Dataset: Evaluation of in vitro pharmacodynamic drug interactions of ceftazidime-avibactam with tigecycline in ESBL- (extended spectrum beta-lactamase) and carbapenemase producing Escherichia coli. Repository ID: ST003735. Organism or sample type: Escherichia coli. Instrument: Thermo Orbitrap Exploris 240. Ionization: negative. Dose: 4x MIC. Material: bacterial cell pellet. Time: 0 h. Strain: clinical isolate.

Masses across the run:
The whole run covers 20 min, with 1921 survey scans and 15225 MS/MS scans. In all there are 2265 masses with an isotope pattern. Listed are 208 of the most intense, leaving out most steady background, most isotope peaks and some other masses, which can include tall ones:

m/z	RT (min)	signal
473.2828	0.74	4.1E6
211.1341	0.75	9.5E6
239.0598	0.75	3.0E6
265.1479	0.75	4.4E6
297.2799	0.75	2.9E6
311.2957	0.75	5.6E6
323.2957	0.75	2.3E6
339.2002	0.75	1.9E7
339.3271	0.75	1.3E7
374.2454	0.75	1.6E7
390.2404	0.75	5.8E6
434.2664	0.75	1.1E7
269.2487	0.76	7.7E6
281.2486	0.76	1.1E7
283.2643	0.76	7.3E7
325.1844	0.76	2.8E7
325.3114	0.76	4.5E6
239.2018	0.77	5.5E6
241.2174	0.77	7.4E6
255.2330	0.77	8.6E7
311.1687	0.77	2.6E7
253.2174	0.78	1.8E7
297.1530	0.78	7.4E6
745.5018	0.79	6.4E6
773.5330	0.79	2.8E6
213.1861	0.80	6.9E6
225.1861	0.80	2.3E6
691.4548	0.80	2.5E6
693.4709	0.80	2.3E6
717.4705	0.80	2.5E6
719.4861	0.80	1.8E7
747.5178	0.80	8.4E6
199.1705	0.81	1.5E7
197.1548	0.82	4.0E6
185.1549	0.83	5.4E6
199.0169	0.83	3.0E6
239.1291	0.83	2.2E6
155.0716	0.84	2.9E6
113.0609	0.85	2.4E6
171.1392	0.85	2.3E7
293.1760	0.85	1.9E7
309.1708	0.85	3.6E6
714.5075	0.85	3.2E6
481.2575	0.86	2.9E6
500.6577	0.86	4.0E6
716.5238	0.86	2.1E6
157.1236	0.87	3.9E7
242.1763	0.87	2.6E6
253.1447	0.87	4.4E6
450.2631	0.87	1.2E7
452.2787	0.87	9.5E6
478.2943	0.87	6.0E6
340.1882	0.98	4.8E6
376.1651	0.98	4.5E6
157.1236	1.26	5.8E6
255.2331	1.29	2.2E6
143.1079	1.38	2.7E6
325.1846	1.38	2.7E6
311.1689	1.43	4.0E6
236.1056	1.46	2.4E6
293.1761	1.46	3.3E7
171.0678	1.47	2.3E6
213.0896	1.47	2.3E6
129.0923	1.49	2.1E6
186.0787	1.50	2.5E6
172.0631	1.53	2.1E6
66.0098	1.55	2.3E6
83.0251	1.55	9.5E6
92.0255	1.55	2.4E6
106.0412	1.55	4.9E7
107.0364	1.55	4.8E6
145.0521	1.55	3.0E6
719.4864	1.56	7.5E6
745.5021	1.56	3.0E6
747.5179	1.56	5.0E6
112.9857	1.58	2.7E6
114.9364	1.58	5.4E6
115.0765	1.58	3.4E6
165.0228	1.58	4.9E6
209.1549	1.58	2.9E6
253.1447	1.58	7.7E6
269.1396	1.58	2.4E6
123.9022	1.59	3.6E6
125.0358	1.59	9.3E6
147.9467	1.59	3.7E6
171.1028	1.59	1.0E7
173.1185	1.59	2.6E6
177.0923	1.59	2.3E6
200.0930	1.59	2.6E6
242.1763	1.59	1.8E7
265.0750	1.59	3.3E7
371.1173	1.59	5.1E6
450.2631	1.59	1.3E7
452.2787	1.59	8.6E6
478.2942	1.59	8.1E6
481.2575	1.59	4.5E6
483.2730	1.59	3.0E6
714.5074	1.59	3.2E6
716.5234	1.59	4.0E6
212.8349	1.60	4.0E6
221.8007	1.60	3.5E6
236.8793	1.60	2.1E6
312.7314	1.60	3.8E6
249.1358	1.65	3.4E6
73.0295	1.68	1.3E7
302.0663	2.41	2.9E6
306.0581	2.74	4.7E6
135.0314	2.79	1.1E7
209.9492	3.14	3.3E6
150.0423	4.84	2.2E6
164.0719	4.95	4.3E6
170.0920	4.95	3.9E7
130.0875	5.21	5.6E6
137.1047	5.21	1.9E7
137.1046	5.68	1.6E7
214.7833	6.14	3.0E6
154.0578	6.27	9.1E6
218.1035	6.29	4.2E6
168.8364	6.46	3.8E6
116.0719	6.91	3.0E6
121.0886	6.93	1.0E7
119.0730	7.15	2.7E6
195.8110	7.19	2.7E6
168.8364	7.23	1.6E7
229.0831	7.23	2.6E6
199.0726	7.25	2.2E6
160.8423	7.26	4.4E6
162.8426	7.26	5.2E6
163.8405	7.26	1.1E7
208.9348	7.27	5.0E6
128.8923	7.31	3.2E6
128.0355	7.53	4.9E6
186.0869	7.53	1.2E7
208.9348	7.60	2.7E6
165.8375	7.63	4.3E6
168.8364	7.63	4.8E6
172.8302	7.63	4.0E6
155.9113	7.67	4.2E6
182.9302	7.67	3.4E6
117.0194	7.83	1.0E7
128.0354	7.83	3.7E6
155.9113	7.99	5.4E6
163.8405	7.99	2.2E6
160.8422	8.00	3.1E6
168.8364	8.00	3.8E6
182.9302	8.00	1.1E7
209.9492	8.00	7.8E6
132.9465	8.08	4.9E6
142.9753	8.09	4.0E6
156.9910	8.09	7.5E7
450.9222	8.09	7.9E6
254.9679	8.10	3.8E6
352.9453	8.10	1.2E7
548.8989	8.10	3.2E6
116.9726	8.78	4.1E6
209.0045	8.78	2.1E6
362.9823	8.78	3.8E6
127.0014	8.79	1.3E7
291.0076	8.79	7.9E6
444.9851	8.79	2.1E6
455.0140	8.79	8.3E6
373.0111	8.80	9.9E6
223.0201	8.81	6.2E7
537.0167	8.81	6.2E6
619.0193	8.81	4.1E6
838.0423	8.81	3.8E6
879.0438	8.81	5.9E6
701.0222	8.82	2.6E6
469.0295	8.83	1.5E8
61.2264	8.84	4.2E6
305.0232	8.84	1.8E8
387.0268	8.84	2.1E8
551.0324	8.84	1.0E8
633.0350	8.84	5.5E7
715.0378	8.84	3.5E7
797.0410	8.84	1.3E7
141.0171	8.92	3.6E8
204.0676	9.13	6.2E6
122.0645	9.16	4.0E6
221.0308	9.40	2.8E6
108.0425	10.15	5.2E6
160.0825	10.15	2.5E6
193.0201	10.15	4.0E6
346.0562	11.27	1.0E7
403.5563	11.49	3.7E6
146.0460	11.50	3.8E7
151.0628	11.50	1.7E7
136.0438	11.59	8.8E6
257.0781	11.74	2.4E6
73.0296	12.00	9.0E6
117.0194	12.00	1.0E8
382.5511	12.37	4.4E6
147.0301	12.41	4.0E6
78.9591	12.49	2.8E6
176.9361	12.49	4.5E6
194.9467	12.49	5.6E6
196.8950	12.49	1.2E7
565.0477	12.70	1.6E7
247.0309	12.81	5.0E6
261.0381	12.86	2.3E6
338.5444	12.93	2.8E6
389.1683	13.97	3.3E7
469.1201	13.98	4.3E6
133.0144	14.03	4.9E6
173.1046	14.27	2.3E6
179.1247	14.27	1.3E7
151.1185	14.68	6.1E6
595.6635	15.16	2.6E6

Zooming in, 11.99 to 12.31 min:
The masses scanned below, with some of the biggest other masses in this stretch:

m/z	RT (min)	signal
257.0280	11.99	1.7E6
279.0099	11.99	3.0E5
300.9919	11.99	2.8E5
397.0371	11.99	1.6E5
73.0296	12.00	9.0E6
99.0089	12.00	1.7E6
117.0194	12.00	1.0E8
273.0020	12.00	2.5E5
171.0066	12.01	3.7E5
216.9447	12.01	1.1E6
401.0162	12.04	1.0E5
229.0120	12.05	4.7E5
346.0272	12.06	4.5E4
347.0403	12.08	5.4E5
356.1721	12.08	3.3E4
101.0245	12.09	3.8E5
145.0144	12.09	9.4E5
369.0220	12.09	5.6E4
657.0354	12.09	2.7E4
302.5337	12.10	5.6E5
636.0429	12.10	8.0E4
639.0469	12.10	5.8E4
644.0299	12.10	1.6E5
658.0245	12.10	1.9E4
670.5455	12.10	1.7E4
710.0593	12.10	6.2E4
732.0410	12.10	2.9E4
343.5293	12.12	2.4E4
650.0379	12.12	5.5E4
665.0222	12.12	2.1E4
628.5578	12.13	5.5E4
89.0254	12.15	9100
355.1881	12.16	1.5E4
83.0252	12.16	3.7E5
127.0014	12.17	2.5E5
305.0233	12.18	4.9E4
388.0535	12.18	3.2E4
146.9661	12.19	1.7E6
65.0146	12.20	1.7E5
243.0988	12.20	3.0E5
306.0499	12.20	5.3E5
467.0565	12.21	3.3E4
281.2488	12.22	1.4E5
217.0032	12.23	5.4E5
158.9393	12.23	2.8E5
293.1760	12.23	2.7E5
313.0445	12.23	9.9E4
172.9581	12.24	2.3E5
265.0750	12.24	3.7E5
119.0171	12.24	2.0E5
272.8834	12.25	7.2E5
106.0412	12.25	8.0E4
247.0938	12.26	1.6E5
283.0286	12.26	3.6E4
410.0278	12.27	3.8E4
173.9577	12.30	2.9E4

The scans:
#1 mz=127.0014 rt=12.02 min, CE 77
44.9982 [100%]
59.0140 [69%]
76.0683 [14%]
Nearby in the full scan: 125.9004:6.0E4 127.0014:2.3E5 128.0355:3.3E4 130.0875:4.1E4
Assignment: Likely salt cluster ion: C3H4O4Na-. A better scan would help confirm this.

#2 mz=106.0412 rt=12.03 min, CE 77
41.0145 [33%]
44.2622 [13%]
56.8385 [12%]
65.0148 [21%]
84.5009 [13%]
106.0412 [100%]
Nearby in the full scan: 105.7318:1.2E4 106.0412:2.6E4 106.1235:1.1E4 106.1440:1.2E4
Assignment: Likely formula C5H5N3 ([M-H]-, ion C5H4N3-). The spectrum may be mixed.
Peaks: 106.0412 = C5H4N3- precursor; 65.0148 = C3HN2- (C2H3N lost)
Possible structures for C5H5N3 [M-H]- (probability): 5-ethynyl-1H-imidazol-2-amine, C#Cc1cnc(N)[nH]1 (10%); CC(CC#N)=NC#N (in silico) (4%); other (86%)

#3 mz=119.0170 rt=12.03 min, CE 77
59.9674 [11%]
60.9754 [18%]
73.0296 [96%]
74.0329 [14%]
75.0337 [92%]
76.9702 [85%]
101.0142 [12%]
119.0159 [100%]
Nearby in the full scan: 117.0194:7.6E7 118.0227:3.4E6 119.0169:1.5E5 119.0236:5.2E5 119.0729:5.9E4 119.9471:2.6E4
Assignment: Neutral losses: C3H6 to 76.9702. Formula: undetermined. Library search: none. The spectrum may be mixed.

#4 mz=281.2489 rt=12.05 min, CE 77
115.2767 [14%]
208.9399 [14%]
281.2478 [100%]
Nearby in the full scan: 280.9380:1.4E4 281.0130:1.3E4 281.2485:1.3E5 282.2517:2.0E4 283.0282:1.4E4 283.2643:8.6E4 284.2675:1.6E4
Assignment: The ion is C18H33O2-. A better scan would help confirm this.

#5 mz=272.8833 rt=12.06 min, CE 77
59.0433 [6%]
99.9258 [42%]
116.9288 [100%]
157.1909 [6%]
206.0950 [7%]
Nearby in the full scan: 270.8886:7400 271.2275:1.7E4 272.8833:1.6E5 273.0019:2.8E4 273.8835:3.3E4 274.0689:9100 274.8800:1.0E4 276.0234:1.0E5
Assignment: Likely inorganic or metal-containing ion.

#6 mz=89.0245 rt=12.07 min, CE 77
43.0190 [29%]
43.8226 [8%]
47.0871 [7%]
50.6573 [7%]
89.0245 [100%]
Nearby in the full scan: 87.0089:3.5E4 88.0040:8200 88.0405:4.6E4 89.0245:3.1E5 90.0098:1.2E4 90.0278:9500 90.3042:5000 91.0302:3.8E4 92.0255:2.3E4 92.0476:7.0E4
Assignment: The ion is C3H5O3-. A better scan would help confirm this.
Peaks: 89.0245 = C3H5O3- precursor; 43.0190 = C2H3O- (CH2O2 lost)

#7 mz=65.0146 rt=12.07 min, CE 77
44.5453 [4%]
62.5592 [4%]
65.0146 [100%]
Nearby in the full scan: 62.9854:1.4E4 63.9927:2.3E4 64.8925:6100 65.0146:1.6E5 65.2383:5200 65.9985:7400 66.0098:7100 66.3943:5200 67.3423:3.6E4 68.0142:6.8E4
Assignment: Ion formula probably C3HN2-. A better scan would help confirm this.

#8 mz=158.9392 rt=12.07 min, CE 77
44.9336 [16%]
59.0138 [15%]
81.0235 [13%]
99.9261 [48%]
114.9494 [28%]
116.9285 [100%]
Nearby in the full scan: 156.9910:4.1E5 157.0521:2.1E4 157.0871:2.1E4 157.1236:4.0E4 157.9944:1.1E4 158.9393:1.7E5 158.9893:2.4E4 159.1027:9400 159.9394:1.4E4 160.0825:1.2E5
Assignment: Likely metal adduct ion.

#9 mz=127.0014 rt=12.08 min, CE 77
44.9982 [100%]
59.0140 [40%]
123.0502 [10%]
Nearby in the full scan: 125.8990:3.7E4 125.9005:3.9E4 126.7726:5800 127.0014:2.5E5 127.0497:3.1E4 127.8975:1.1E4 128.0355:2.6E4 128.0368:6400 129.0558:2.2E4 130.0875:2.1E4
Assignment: Likely salt cluster ion: C3H4O4Na-. A better scan would help confirm this.

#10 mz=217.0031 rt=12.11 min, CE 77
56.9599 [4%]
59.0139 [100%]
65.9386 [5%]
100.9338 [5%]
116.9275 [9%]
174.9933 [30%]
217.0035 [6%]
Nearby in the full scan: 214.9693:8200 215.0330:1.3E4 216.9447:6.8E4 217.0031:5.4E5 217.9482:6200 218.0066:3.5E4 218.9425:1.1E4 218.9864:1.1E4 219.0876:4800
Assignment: Neutral losses: C2H2O to 174.9933. Formula: undetermined. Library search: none.

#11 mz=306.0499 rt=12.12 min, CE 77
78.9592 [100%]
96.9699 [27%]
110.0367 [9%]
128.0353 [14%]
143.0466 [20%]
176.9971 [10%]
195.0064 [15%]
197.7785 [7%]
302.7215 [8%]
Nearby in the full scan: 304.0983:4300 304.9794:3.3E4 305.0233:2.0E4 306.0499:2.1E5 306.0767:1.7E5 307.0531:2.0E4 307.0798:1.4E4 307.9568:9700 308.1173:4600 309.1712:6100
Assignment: Putatively 2'-deoxycytidine 5'-monophosphate (C9H14N3O7P, [M-H]-): c1(=O)nc(N)ccn1C1CC(O)C(COP(=O)(O)O)O1.
Peaks: 195.0064 = C5H8O6P-; 110.0367 = C4H4N3O-; 96.9699 = H2O4P- dihydrogen phosphate; 78.9592 = O3P- metaphosphate

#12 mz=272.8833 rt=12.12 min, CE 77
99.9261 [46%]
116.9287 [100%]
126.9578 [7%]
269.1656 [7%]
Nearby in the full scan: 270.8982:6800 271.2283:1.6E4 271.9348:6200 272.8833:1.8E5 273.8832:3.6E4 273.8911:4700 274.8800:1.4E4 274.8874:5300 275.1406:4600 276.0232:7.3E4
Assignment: Likely inorganic or metal-containing ion. A better scan would help confirm this.

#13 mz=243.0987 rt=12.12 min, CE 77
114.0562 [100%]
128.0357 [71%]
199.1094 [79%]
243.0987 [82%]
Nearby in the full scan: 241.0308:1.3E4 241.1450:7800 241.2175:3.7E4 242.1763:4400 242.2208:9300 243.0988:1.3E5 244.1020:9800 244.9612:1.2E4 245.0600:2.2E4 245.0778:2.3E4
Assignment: The ion is C10H15N2O5-. Likely class: Carboxylic acids and derivatives.
Peaks: 243.0987 = C10H15N2O5- precursor; 199.1094 = C9H15N2O3- (CO2 lost); 128.0357 = C5H6NO3-; 114.0562 = C5H8NO2-

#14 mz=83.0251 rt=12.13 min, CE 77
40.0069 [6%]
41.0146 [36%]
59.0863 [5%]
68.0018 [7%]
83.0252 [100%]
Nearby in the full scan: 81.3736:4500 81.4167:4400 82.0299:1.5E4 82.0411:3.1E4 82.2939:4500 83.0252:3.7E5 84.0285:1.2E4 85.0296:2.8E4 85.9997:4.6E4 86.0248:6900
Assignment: Likely formula C3H4N2O ([M-H]-, ion C3H3N2O-).
Peaks: 83.0252 = C3H3N2O- precursor; 68.0018 = C2N2O-•
Possible structures for C3H4N2O [M-H]- (probability): N-cyanoacetamide, CC(=O)NC#N (43%); other (57%)

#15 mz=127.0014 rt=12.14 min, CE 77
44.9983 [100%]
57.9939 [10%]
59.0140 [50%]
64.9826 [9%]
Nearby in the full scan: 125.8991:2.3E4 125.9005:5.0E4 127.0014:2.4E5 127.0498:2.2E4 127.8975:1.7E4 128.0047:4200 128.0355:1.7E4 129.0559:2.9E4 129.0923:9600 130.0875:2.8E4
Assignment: Likely salt cluster ion: C3H4O4Na-.

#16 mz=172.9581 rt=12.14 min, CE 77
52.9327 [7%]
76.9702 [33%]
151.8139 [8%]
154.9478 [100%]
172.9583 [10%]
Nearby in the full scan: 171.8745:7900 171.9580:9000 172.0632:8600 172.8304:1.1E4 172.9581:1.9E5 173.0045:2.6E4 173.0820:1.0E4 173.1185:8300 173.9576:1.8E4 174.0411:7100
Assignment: Likely inorganic or metal-containing ion.

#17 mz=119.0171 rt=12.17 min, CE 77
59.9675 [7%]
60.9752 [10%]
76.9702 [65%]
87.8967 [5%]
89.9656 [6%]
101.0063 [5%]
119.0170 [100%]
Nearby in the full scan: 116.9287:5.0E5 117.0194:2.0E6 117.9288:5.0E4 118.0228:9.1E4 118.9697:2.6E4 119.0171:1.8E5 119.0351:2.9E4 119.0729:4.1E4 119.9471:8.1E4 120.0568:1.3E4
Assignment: Ion formula probably C4H7O2S-.
Peaks: 119.0170 = C4H7O2S- precursor; 101.0063 = C4H5OS- (H2O lost); 76.9702 = CHO2S- (C3H6 lost); 60.9752 = CHOS- (C3H6O lost)

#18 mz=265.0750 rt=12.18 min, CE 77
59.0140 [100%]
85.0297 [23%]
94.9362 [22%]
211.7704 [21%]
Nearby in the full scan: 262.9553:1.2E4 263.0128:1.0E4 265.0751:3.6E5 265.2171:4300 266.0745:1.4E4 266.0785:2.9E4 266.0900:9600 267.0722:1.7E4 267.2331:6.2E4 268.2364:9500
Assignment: Ion formula probably C10H17O6S-. A better scan would help confirm this.
Peaks: 85.0297 = C4H5O2-; 59.0140 = C2H3O2-

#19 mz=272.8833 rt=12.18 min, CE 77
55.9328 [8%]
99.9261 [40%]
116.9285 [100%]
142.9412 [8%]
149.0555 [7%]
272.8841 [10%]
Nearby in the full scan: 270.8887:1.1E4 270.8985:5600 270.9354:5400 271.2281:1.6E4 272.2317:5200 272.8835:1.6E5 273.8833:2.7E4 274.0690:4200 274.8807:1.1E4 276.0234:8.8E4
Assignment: Likely inorganic or metal-containing ion.

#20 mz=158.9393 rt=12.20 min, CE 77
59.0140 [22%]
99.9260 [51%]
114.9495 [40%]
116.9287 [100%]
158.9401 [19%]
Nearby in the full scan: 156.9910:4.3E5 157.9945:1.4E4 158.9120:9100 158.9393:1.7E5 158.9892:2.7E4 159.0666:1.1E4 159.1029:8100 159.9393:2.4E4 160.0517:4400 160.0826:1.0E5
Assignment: Likely inorganic or metal-containing ion.

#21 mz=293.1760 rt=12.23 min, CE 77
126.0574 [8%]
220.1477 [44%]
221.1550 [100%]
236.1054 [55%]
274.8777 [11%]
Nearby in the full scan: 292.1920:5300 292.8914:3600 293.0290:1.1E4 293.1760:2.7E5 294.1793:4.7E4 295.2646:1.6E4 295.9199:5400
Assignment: Tentative formulas, best first: C17H25O4- 0.90. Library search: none.

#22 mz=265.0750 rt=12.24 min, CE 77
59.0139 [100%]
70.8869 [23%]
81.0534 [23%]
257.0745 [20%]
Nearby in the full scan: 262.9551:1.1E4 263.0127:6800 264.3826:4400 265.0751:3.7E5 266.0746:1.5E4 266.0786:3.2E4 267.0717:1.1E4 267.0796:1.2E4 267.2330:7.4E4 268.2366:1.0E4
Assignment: Ion formula probably C10H17O6S-. A better scan would help confirm this.
Peaks: 59.0139 = C2H3O2-

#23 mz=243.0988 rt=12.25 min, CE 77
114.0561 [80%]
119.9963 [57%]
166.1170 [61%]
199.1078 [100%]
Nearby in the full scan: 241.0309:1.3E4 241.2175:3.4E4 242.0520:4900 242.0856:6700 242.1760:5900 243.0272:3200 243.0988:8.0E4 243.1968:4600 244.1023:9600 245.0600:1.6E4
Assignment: The ion is C10H15N2O5-. A better scan would help confirm this.

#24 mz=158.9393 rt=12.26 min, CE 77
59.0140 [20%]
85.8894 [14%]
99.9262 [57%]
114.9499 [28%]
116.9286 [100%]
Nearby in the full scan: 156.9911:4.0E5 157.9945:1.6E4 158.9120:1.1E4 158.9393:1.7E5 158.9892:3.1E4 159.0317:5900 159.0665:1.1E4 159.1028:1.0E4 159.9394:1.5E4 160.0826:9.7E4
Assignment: Likely inorganic or metal-containing ion.

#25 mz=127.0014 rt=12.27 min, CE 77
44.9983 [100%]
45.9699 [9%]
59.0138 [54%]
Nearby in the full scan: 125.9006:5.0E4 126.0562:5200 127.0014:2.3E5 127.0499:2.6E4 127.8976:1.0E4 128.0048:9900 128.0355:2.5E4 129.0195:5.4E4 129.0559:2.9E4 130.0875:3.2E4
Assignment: Likely salt cluster ion: C3H4O4Na-.

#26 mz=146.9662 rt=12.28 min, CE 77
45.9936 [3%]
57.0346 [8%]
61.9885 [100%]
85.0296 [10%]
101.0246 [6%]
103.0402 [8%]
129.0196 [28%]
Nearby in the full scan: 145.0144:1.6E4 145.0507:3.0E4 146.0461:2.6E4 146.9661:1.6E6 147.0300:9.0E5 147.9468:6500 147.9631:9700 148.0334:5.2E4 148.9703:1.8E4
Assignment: Formula: undetermined. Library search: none.

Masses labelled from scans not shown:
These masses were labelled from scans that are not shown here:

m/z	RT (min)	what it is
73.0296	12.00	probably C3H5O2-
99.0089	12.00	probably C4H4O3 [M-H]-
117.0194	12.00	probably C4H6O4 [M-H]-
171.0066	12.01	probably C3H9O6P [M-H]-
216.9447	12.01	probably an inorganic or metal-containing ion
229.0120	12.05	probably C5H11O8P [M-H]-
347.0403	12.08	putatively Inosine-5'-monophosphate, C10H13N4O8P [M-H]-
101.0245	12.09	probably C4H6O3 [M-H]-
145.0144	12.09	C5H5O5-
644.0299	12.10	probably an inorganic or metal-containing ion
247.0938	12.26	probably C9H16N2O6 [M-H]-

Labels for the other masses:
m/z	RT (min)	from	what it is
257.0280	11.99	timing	probably [2M+Na-2H]- of the molecule that gives 117.0194 (C4H6O4)
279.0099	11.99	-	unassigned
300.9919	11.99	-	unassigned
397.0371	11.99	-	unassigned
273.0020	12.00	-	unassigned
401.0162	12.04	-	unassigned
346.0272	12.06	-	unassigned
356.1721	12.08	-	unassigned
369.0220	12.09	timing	probably [M+Na-2H]- of the molecule that gives 347.0403 (putatively Inosine-5'-monophosphate)
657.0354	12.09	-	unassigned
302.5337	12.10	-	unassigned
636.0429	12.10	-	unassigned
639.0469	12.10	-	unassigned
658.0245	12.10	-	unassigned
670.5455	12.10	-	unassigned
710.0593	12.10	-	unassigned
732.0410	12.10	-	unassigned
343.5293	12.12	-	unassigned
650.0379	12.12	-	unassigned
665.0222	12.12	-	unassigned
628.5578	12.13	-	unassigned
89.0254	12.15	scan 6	probably C3H5O3-
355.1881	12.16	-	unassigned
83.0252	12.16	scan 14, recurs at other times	probably C3H4N2O [M-H]- (perhaps background, or a peak's tail)
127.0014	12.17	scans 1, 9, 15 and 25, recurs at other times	probably a salt cluster ion (perhaps background, or a peak's tail)
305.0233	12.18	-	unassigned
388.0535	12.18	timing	probably [M-H+CH3COONa]- of the molecule that gives 306.0499 (putatively 2'-deoxycytidine 5'-monophosphate)
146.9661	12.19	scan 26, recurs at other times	unassigned (perhaps background, or a peak's tail)
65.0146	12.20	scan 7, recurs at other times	tentatively C3HN2- (perhaps background, or a peak's tail)
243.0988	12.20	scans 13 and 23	C10H15N2O5-
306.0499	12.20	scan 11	putatively 2'-deoxycytidine 5'-monophosphate, C9H14N3O7P [M-H]-
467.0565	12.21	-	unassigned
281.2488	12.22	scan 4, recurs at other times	probably C18H33O2- (perhaps background, or a peak's tail)
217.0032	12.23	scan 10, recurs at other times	unassigned (perhaps background, or a peak's tail)
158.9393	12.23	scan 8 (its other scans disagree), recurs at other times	probably a metal adduct ion (perhaps background, or a peak's tail)
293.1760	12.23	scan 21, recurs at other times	unassigned (perhaps background, or a peak's tail)
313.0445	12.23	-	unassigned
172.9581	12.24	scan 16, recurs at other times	probably an inorganic or metal-containing ion (perhaps background, or a peak's tail)
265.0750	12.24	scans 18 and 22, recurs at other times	tentatively C10H17O6S- (perhaps background, or a peak's tail)
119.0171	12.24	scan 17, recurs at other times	tentatively C4H7O2S- (perhaps background, or a peak's tail)
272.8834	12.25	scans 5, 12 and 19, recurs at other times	probably an inorganic or metal-containing ion (perhaps background, or a peak's tail)
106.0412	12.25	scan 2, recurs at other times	probably C5H5N3 [M-H]- (the spectrum may be mixed) (perhaps background, or a peak's tail)
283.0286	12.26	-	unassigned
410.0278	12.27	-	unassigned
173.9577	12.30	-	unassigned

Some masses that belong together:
- At 12.00 min, 2 masses probably come from one molecule, C4H6O4: 117.0194 [M-H]- and 257.0280 [2M+Na-2H]-.
- At 12.08 min, 2 masses probably come from one molecule, putatively Inosine-5'-monophosphate (C10H13N4O8P): 347.0403 [M-H]- and 369.0220 [M+Na-2H]-.
- At 12.20 min, 2 masses probably come from one molecule, putatively 2'-deoxycytidine 5'-monophosphate (C9H14N3O7P): 306.0499 [M-H]- and 388.0535 [M-H+CH3COONa]-.